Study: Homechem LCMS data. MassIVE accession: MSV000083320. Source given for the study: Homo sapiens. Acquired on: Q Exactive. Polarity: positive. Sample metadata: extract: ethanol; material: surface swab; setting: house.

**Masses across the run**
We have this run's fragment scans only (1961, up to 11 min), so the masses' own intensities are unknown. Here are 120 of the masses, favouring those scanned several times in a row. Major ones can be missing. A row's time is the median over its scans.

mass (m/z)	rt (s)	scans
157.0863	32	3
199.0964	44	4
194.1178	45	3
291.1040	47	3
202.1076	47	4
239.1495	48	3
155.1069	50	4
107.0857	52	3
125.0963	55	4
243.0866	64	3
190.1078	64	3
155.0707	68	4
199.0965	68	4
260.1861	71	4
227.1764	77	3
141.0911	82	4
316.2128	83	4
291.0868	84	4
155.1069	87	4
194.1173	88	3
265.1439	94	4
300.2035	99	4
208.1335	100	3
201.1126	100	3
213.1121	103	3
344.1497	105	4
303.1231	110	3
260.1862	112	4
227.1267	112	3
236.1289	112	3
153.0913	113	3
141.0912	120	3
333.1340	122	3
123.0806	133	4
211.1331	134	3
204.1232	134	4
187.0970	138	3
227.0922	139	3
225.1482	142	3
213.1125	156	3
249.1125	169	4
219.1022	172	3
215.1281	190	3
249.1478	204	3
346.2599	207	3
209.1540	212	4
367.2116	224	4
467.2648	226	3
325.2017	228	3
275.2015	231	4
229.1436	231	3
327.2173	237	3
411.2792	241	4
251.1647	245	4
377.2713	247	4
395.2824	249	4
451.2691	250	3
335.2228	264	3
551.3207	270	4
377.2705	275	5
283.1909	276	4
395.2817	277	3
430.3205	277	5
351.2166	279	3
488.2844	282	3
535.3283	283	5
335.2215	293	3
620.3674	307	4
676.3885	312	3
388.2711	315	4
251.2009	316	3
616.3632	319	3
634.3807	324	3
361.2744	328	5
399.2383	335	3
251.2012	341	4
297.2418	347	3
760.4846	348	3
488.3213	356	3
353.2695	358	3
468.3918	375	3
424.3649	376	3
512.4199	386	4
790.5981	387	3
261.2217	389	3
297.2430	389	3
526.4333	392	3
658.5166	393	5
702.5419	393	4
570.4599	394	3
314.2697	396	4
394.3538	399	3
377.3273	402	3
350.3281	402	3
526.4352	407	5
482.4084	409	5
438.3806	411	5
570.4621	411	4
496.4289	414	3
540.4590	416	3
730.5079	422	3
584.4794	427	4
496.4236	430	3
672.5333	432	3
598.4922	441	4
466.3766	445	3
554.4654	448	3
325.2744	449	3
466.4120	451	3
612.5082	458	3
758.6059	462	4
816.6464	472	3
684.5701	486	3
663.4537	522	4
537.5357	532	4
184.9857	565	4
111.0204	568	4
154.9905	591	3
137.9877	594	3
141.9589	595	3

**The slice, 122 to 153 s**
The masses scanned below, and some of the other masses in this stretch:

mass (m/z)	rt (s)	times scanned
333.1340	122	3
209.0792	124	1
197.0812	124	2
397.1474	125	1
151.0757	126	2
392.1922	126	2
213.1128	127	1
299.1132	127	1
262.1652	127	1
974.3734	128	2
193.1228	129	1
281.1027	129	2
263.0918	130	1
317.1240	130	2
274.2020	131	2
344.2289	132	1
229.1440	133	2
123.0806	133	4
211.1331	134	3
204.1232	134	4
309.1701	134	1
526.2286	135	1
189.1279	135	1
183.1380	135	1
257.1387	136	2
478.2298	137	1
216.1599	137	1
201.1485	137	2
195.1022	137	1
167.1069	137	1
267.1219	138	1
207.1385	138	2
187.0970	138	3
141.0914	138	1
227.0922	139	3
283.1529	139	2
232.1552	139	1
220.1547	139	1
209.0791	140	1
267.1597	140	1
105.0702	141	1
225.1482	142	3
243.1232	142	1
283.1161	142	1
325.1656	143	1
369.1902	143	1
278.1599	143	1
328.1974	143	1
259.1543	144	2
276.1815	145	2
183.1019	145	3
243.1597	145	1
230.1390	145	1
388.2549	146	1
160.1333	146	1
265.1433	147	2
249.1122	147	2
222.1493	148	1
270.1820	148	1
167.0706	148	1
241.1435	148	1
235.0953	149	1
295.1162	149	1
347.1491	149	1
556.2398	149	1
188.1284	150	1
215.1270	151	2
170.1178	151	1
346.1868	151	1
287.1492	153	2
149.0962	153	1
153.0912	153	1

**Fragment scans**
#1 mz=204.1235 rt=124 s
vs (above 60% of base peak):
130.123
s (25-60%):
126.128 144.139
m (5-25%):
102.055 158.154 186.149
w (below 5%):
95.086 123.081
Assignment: The ion is C9H18NO4+. A better scan would help confirm this.
Peak formulas, by exact mass:
  130.123 C7H16NO+ (C2H2O3 lost)
  126.128 C8H16N+ (CH2O4 lost)
  102.055 C4H8NO2+
  95.086 C7H11+

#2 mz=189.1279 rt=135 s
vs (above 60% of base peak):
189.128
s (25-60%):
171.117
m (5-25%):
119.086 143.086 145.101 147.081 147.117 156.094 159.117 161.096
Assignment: The ion is C13H17O+.
Peak formulas, by exact mass:
  189.128 C13H17O+ precursor
  171.117 C13H15+ (H2O lost)
  161.096 C11H13O+ (C2H4 lost)
  159.117 C12H15+ (CH2O lost)
  156.094 C12H12+•
  147.117 C11H15+ (C2H2O lost)
  147.081 C10H11O+ (C3H6 lost)
  145.101 C11H13+ (C2H4O lost)
  143.086 C11H11+ (C2H6O lost)
  119.086 C9H11+ (C4H6O lost)

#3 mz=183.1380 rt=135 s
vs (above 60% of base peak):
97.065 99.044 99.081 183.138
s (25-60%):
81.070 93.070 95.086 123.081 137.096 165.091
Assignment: The ion is C11H19O2+.
Peak formulas, by exact mass:
  183.138 C11H19O2+ precursor
  137.096 C9H13O+ (C2H6O lost)
  99.081 C6H11O+ (C5H8O lost)
  99.044 C5H7O2+ (C6H12 lost)
  97.065 C6H9O+ (C5H10O lost)
  95.086 C7H11+ (C4H8O2 lost)
  93.070 C7H9+ (C4H10O2 lost)
  81.070 C6H9+

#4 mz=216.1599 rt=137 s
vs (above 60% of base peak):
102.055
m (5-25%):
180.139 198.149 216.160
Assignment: The ion is C11H22NO3+.
Peak formulas, by exact mass:
  216.160 C11H22NO3+ precursor
  198.149 C11H20NO2+ (H2O lost)
  180.139 C11H18NO+ (2 H2O lost)
  102.055 C4H8NO2+

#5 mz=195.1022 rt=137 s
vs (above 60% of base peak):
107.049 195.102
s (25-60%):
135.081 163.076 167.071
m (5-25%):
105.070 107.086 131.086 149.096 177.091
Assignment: The ion is C11H15O3+.
Peak formulas, by exact mass:
  195.102 C11H15O3+ precursor
  177.091 C11H13O2+ (H2O lost)
  167.071 C9H11O3+ (C2H4 lost)
  163.076 C10H11O2+ (CH4O lost)
  149.096 C10H13O+ (CH2O2 lost)
  131.086 C10H11+ (CH2O2 + H2O lost)
  107.086 C8H11+ (C3H4O3 lost)
  107.049 C7H7O+ (C4H8O2 lost)
  105.070 C8H9+ (C3H6O3 lost)

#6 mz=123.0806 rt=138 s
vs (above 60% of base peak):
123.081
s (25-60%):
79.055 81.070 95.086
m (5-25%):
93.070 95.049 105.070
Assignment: The ion is C8H11O+.
Peak formulas, by exact mass:
  105.070 C8H9+ (H2O lost)
  95.086 C7H11+ (CO lost)
  95.049 C6H7O+ (C2H4 lost)
  93.070 C7H9+ (CH2O lost)
  81.070 C6H9+ (C2H2O lost)
  79.055 C6H7+ (C2H4O lost)

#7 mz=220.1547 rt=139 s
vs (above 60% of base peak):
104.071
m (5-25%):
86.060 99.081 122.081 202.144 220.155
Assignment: The ion is C10H22NO4+.
Peak formulas, by exact mass:
  220.155 C10H22NO4+ precursor
  202.144 C10H20NO3+ (H2O lost)
  122.081 C4H12NO3+ (C6H10O lost)
  104.071 C4H10NO2+
  99.081 C6H11O+
  86.060 C4H8NO+

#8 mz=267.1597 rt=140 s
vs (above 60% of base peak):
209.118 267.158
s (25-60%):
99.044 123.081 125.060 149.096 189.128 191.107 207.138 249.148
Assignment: The ion is C15H23O4+.
Peak formulas, by exact mass:
  267.158 C15H23O4+ precursor
  249.148 C15H21O3+ (H2O lost)
  209.118 C12H17O3+ (C3H6O lost)
  207.138 C13H19O2+ (C2H4O2 lost)
  191.107 C12H15O2+ (C3H8O2 lost)
  189.128 C13H17O+ (C2H6O3 lost)
  149.096 C10H13O+
  125.060 C7H9O2+
  99.044 C5H7O2+

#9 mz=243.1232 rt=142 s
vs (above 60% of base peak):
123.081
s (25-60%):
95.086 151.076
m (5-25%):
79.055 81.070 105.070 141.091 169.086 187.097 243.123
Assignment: The ion is C12H19O5+.
Peak formulas, by exact mass:
  243.123 C12H19O5+ precursor
  187.097 C9H15O4+ (C3H4O lost)
  169.086 C9H13O3+ (C3H6O2 lost)
  151.076 C9H11O2+ (C3H8O3 lost)
  141.091 C8H13O2+
  105.070 C8H9+
  95.086 C7H11+
  81.070 C6H9+
  79.055 C6H7+

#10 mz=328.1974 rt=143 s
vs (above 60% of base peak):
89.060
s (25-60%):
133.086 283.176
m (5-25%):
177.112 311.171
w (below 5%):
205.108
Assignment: [M+NH4]+ of C13H26O8, probably O=COCCOCCOCCOCCOCCOCCO. Likely class: Carboxylic acids and derivatives.
Peak formulas, by exact mass:
  311.171 C13H27O8+ (NH3 lost)
  283.176 C12H27O7+ (CH3NO lost)
  177.112 C8H17O4+ from *CCOCCOCCOCCO
  133.086 C6H13O3+ from *CCOCCOCCO
  89.060 C4H9O2+ from *CCOCCO
Ranked candidates for C13H26O8 [M+NH4]+:
  O=COCCOCCOCCOCCOCCOCCO: 73%
  something else: 27%

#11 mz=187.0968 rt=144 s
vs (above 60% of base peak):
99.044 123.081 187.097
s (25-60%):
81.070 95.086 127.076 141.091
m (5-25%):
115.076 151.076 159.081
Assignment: The ion is C9H15O4+.
Peak formulas, by exact mass:
  187.097 C9H15O4+ precursor
  151.076 C9H11O2+ (2 H2O lost)
  141.091 C8H13O2+ (CH2O2 lost)
  127.076 C7H11O2+ (C2H4O2 lost)
  115.076 C6H11O2+ (C3H4O2 lost)
  99.044 C5H7O2+ (C4H8O2 lost)
  95.086 C7H11+ (C2H4O4 lost)
  81.070 C6H9+

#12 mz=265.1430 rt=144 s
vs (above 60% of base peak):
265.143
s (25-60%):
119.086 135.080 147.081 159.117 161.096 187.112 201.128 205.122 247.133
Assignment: The ion is C15H21O4+. A better scan would help confirm this.
Peak formulas, by exact mass:
  265.143 C15H21O4+ precursor
  247.133 C15H19O3+ (H2O lost)
  205.122 C13H17O2+ (C2H4O2 lost)
  201.128 C14H17O+ (CH2O2 + H2O lost)
  187.112 C13H15O+ (C2H6O3 lost)
  161.096 C11H13O+
  159.117 C12H15+
  147.081 C10H11O+
  119.086 C9H11+

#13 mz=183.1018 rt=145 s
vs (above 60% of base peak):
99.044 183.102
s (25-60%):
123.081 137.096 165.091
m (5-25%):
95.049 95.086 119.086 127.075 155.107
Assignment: The ion is C10H15O3+.
Peak formulas, by exact mass:
  183.102 C10H15O3+ precursor
  165.091 C10H13O2+ (H2O lost)
  155.107 C9H15O2+ (CO lost)
  137.096 C9H13O+ (CH2O2 lost)
  127.075 C7H11O2+ (C3H4O lost)
  119.086 C9H11+ (CH2O2 + H2O lost)
  99.044 C5H7O2+ (C5H8O lost)
  95.086 C7H11+ (C3H4O3 lost)
  95.049 C6H7O+ (C4H8O2 lost)

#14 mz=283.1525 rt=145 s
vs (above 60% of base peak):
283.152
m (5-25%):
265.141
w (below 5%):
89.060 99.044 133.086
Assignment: Likely formula C13H24O5 ([M+Na]+, ion C13H24NaO5+).
Peak formulas, by exact mass:
  283.152 C13H24NaO5+ precursor
  265.141 C13H22NaO4+ (H2O lost)
  133.086 C6H13O3+
  99.044 C5H7O2+
  89.060 C4H9O2+

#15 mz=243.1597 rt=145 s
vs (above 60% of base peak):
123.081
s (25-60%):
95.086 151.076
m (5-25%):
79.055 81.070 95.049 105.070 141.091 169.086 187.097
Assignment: Likely formula C13H22O4 ([M+H]+, ion C13H23O4+).
Peak formulas, by exact mass:
  187.097 C9H15O4+ (C4H8 lost)
  169.086 C9H13O3+ (C4H10O lost)
  141.091 C8H13O2+
  105.070 C8H9+
  95.086 C7H11+
  95.049 C6H7O+
  81.070 C6H9+
  79.055 C6H7+

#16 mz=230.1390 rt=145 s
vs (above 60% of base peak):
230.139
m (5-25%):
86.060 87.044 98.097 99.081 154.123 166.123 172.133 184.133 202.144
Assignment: The ion is C11H20NO4+.
Peak formulas, by exact mass:
  230.139 C11H20NO4+ precursor
  202.144 C10H20NO3+ (CO lost)
  184.133 C10H18NO2+ (CH2O2 lost)
  172.133 C9H18NO2+ (C2H2O2 lost)
  166.123 C10H16NO+ (CH2O2 + H2O lost)
  154.123 C9H16NO+ (C2H4O3 lost)
  99.081 C6H11O+
  98.097 C6H12N+
  87.044 C4H7O2+
  86.060 C4H8NO+

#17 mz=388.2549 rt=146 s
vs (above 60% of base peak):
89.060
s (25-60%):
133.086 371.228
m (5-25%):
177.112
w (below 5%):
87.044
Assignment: Octaethylene glycol, OCCOCCOCCOCCOCCOCCOCCOCCO; C16H34O9, [M+NH4]+. No standard was run. Likely class: Organooxygen compounds.
Peak formulas, by exact mass:
  371.228 C16H35O9+ (NH3 lost)
  177.112 C8H17O4+ from *CCOCCOCCOCCO
  133.086 C6H13O3+ from *CCOCCOCCO
  89.060 C4H9O2+ from *CCOCCO
  87.044 C4H7O2+
Ranked candidates for C16H34O9 [M+NH4]+:
  Octaethylene glycol, OCCOCCOCCOCCOCCOCCOCCOCCO: 91%
  something else: 9%

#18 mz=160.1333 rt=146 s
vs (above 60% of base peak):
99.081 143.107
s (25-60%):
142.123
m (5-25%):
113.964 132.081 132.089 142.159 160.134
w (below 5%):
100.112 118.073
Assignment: The ion is C8H18NO2+.
Peak formulas, by exact mass:
  160.134 C8H18NO2+ precursor
  143.107 C8H15O2+ (NH3 lost)
  142.123 C8H16NO+ (H2O lost)
  100.112 C6H14N+ (C2H4O2 lost)
  99.081 C6H11O+ (C2H7NO lost)

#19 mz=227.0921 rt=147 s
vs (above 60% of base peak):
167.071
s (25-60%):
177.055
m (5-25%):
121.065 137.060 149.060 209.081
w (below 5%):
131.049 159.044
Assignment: The ion is C11H15O5+.
Peak formulas, by exact mass:
  209.081 C11H13O4+ (H2O lost)
  177.055 C10H9O3+
  167.071 C9H11O3+ (C2H4O2 lost)
  159.044 C10H7O2+
  149.060 C9H9O2+ (C2H6O3 lost)
  137.060 C8H9O2+ (C3H6O3 lost)
  131.049 C9H7O+
  121.065 C8H9O+

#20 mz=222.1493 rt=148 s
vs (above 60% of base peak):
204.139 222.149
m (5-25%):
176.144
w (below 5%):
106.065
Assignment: The ion is C13H20NO2+.
Peak formulas, by exact mass:
  222.149 C13H20NO2+ precursor
  204.139 C13H18NO+ (H2O lost)
  176.144 C12H18N+ (CH2O2 lost)
  106.065 C7H8N+

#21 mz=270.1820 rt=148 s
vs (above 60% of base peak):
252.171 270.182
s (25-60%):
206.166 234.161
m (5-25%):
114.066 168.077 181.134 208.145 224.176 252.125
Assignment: Likely formula C13H23N3O3 ([M+H]+, ion C13H24N3O3+).
Peak formulas, by exact mass:
  270.182 C13H24N3O3+ precursor
  252.171 C13H22N3O2+ (H2O lost)
  234.161 C13H20N3O+ (2 H2O lost)
  224.176 C12H22N3O+ (CH2O2 lost)
  208.145 C11H18N3O+ (C2H6O2 lost)
  206.166 C12H20N3+ (CH2O2 + H2O lost)
  181.134 C10H17N2O+ (C3H7NO2 lost)
  168.077 C7H10N3O2+
  114.066 C4H8N3O+

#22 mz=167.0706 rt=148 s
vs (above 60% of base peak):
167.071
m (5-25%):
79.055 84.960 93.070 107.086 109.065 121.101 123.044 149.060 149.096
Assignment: The ion is C9H11O3+. May be an in-source fragment.
Peak formulas, by exact mass:
  167.071 C9H11O3+ precursor
  149.060 C9H9O2+ (H2O lost)
  123.044 C7H7O2+ (C2H4O lost)
  109.065 C7H9O+ (C2H2O2 lost)
  93.070 C7H9+ (C2H2O3 lost)
  79.055 C6H7+ (C3H4O3 lost)

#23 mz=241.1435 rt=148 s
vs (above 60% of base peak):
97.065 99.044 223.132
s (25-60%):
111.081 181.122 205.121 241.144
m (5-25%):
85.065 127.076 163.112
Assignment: The ion is C13H21O4+.
Peak formulas, by exact mass:
  241.144 C13H21O4+ precursor
  181.122 C11H17O2+ (C2H4O2 lost)
  163.112 C11H15O+ (C2H6O3 lost)
  127.076 C7H11O2+
  111.081 C7H11O+
  99.044 C5H7O2+
  97.065 C6H9O+
  85.065 C5H9O+
Ranked candidates for C13H20O4 [M+H]+:
  tridecane-2,5,8,11-tetrone, CCC(=O)CCC(=O)CCC(=O)CCC(C)=O: 10%
  tridecane-2,5,8,12-tetrone, CC(=O)CCCC(=O)CCC(=O)CCC(C)=O: 6%
  tridecane-2,5,9,12-tetrone, CC(=O)CCC(=O)CCCC(=O)CCC(C)=O: 6%
  something else: 78%

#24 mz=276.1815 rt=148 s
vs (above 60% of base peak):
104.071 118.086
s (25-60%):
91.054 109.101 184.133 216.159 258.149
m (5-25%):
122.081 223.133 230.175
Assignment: The ion is C13H26NO5+.
Peak formulas, by exact mass:
  230.175 C12H24NO3+ (CH2O2 lost)
  223.133 C13H19O3+ (2 H2O + NH3 lost)
  216.159 C11H22NO3+ (C2H4O2 lost)
  184.133 C10H18NO2+ (C3H8O3 lost)
  122.081 C4H12NO3+
  118.086 C5H12NO2+
  109.101 C8H13+
  104.071 C4H10NO2+
  91.054 C7H7+

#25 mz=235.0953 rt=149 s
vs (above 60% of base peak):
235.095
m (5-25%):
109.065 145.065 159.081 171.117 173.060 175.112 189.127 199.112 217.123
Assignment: Likely formula C11H16O4 ([M+Na]+, ion C11H16NaO4+). This ion alone may not settle the call.
Peak formulas, by exact mass:
  235.095 C11H16NaO4+ precursor
  159.081 C11H11O+
  145.065 C10H9O+
  109.065 C7H9O+

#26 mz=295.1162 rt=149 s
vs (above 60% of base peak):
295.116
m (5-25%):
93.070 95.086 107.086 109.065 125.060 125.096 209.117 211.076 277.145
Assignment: The ion is C13H20NaO6+. This ion alone may not settle the call.
Peak formulas, by exact mass:
  295.116 C13H20NaO6+ precursor
  209.117 C12H17O3+ (CH3NaO3 lost)
  125.060 C7H9O2+
  109.065 C7H9O+
  107.086 C8H11+
  95.086 C7H11+
  93.070 C7H9+

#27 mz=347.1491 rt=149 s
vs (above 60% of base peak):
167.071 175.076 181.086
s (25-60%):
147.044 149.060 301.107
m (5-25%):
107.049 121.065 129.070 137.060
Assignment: The ion is C19H23O6+.
Peak formulas, by exact mass:
  301.107 C17H17O5+ (C2H6O lost)
  181.086 C10H13O3+
  175.076 C11H11O2+
  167.071 C9H11O3+
  149.060 C9H9O2+
  147.044 C9H7O2+
  137.060 C8H9O2+
  129.070 C10H9+
  121.065 C8H9O+
  107.049 C7H7O+

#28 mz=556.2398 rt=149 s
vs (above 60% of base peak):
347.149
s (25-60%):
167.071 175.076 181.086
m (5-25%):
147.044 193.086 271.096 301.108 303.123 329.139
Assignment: Likely formula C26H34O12 ([M+NH4]+, ion C26H38NO12+). Likely class: 2-arylbenzofuran flavonoids.
Peak formulas, by exact mass:
  347.149 C19H23O6+
  329.139 C19H21O5+
  303.123 C17H19O5+
  301.108 C17H17O5+
  271.096 C16H15O4+
  193.086 C11H13O3+
  181.086 C10H13O3+
  175.076 C11H11O2+
  167.071 C9H11O3+
  147.044 C9H7O2+

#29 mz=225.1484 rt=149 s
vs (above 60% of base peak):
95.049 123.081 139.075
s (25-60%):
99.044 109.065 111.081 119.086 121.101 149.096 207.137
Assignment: Likely formula C13H20O3 ([M+H]+, ion C13H21O3+).
Peak formulas, by exact mass:
  149.096 C10H13O+ (C3H8O2 lost)
  139.075 C8H11O2+ (C5H10O lost)
  119.086 C9H11+
  111.081 C7H11O+
  109.065 C7H9O+
  99.044 C5H7O2+
  95.049 C6H7O+

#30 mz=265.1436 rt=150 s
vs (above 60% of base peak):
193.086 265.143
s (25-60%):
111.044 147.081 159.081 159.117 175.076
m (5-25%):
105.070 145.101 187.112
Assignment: The ion is C15H21O4+.
Peak formulas, by exact mass:
  265.143 C15H21O4+ precursor
  193.086 C11H13O3+ (C4H8O lost)
  187.112 C13H15O+ (C2H6O3 lost)
  175.076 C11H11O2+ (C4H10O2 lost)
  159.117 C12H15+
  159.081 C11H11O+
  147.081 C10H11O+
  145.101 C11H13+
  111.044 C6H7O2+
  105.070 C8H9+

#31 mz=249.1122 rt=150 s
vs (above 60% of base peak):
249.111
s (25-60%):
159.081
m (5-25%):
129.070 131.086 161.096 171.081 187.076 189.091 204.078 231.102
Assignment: The ion is C14H17O4+.
Peak formulas, by exact mass:
  249.111 C14H17O4+ precursor
  231.102 C14H15O3+ (H2O lost)
  204.078 C12H12O3+•
  189.091 C12H13O2+ (C2H4O2 lost)
  187.076 C12H11O2+ (C2H6O2 lost)
  171.081 C12H11O+ (C2H6O3 lost)
  161.096 C11H13O+ (C3H4O3 lost)
  159.081 C11H11O+ (C3H6O3 lost)
  131.086 C10H11+
  129.070 C10H9+

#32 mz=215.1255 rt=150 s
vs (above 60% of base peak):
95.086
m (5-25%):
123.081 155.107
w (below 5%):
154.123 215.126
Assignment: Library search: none. No formula scored well.

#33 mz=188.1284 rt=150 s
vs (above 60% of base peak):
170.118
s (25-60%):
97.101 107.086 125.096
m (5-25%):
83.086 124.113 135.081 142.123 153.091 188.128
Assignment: [M+H]+ of C9H17NO3; best candidate, uncertain: 9-amino-9-oxononanoic acid, NC(=O)CCCCCCCC(=O)O. Likely class: Fatty Acyls.
Peak formulas, by exact mass:
  188.128 C9H18NO3+ precursor
  170.118 C9H16NO2+ (H2O lost)
  153.091 C9H13O2+ (H2O + NH3 lost)
  142.123 C8H16NO+ (CH2O2 lost)
  124.113 C8H14N+ (CH2O2 + H2O lost)
  107.086 C8H11+
  97.101 C7H13+ (C2H5NO3 lost)
  83.086 C6H11+
Ranked candidates for C9H17NO3 [M+H]+:
  9-amino-9-oxononanoic acid, NC(=O)CCCCCCCC(=O)O: 52%
  8-amino-7-oxononanoic acid, CC(N)C(=O)CCCCCC(=O)O: 7%
  8-amino-2-methyl-8-oxooctanoic acid, CC(CCCCCC(N)=O)C(=O)O: 5%
  something else: 36%

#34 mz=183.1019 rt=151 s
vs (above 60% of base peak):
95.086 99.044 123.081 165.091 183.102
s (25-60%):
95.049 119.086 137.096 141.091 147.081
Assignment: The ion is C10H15O3+.
Peak formulas, by exact mass:
  183.102 C10H15O3+ precursor
  165.091 C10H13O2+ (H2O lost)
  147.081 C10H11O+ (2 H2O lost)
  141.091 C8H13O2+ (C2H2O lost)
  137.096 C9H13O+ (CH2O2 lost)
  119.086 C9H11+ (CH2O2 + H2O lost)
  99.044 C5H7O2+ (C5H8O lost)
  95.086 C7H11+ (C3H4O3 lost)
  95.049 C6H7O+ (C4H8O2 lost)

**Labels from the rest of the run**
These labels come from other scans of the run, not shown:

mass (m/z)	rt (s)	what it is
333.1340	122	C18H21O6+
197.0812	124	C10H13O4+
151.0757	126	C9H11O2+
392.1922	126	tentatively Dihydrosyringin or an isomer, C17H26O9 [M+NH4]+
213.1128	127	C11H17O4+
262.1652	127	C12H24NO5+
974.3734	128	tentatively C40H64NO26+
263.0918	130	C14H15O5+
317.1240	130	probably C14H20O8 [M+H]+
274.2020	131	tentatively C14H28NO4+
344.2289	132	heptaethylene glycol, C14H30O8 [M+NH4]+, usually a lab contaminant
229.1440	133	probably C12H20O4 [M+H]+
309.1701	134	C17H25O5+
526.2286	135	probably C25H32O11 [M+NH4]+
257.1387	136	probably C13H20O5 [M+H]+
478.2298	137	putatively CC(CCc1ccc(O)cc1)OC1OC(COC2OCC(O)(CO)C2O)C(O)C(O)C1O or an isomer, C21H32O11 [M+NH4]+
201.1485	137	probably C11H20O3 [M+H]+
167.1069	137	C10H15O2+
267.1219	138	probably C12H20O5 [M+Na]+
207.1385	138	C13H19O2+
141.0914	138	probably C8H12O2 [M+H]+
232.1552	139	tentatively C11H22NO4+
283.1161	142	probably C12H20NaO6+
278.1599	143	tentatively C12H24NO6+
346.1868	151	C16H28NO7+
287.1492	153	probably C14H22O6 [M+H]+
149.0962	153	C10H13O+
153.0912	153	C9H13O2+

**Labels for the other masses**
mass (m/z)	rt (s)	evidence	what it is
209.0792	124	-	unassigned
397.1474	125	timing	probably [M+Na]+ of the molecule that gives 392.1922 (tentatively Dihydrosyringin or an isomer)
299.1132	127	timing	probably [M+H-H2O]+ of the molecule that gives 317.1240 (C14H20O8)
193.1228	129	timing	probably [M+H-2H2O]+ of the molecule that gives 229.1440 (C12H20O4)
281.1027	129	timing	probably [M+H-2H2O]+ of the molecule that gives 317.1240 (C14H20O8)
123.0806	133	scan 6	C8H11O+
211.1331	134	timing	probably [M+H-H2O]+ of the molecule that gives 229.1440 (C12H20O4)
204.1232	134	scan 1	probably C9H18NO4+
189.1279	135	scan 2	C13H17O+
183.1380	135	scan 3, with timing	probably [M+H-H2O]+ of the molecule that gives 201.1485 (C11H20O3)
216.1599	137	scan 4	C11H22NO3+
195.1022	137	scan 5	C11H15O3+
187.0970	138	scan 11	C9H15O4+
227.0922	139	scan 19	C11H15O5+
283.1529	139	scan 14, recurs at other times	probably C13H24O5 [M+Na]+ (perhaps background, or a peak's tail)
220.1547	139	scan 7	C10H22NO4+
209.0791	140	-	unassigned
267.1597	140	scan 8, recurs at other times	C15H23O4+ (perhaps background, or a peak's tail)
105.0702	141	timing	probably [M+H-2H2O]+ of the molecule that gives 141.0914 (C8H12O2)
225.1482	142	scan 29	probably C13H20O3 [M+H]+
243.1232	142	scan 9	C12H19O5+
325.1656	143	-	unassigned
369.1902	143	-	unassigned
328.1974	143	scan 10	likely O=COCCOCCOCCOCCOCCOCCO, C13H26O8 [M+NH4]+, usually a lab contaminant
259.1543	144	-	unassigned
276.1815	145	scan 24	C13H26NO5+
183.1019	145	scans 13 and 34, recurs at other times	C10H15O3+ (perhaps background, or a peak's tail)
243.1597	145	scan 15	probably C13H22O4 [M+H]+
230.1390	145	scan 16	C11H20NO4+
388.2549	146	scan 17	Octaethylene glycol, C16H34O9 [M+NH4]+, usually a lab contaminant
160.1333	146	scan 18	C8H18NO2+
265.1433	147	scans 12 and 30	probably C15H21O4+
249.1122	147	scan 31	C14H17O4+
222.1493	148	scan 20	C13H20NO2+
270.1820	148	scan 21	probably C13H23N3O3 [M+H]+
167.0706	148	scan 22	C9H11O3+
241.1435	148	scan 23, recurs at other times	C13H21O4+ (perhaps background, or a peak's tail)
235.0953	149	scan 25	probably C11H16O4 [M+Na]+
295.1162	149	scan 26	probably C13H20NaO6+
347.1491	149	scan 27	C19H23O6+
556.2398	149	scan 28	probably C26H34O12 [M+NH4]+
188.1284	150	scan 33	tentatively 9-amino-9-oxononanoic acid, C9H17NO3 [M+H]+
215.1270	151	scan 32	unassigned
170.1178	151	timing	probably [M+H-H2O]+ of the molecule that gives 188.1284 (tentatively 9-amino-9-oxononanoic acid)

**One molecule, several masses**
- At 126 s, 2 masses probably come from one molecule, tentatively Dihydrosyringin or an isomer (C17H26O9): 392.1922 [M+NH4]+ and 397.1474 [M+Na]+.
- At 130 s, 3 masses probably come from one molecule, C14H20O8: 317.1240 [M+H]+, 299.1132 [M+H-H2O]+ and 281.1027 [M+H-2H2O]+.
- At 133 s, 3 masses probably come from one molecule, C12H20O4: 229.1440 [M+H]+, 211.1331 [M+H-H2O]+ and 193.1228 [M+H-2H2O]+.
- At 137 s, 2 masses probably come from one molecule, C11H20O3: 201.1485 [M+H]+ and 183.1380 [M+H-H2O]+.
- At 138 s, 2 masses probably come from one molecule, C8H12O2: 141.0914 [M+H]+ and 105.0702 [M+H-2H2O]+.
- At 150 s, 2 masses probably come from one molecule, tentatively 9-amino-9-oxononanoic acid (C9H17NO3): 188.1284 [M+H]+ and 170.1178 [M+H-H2O]+.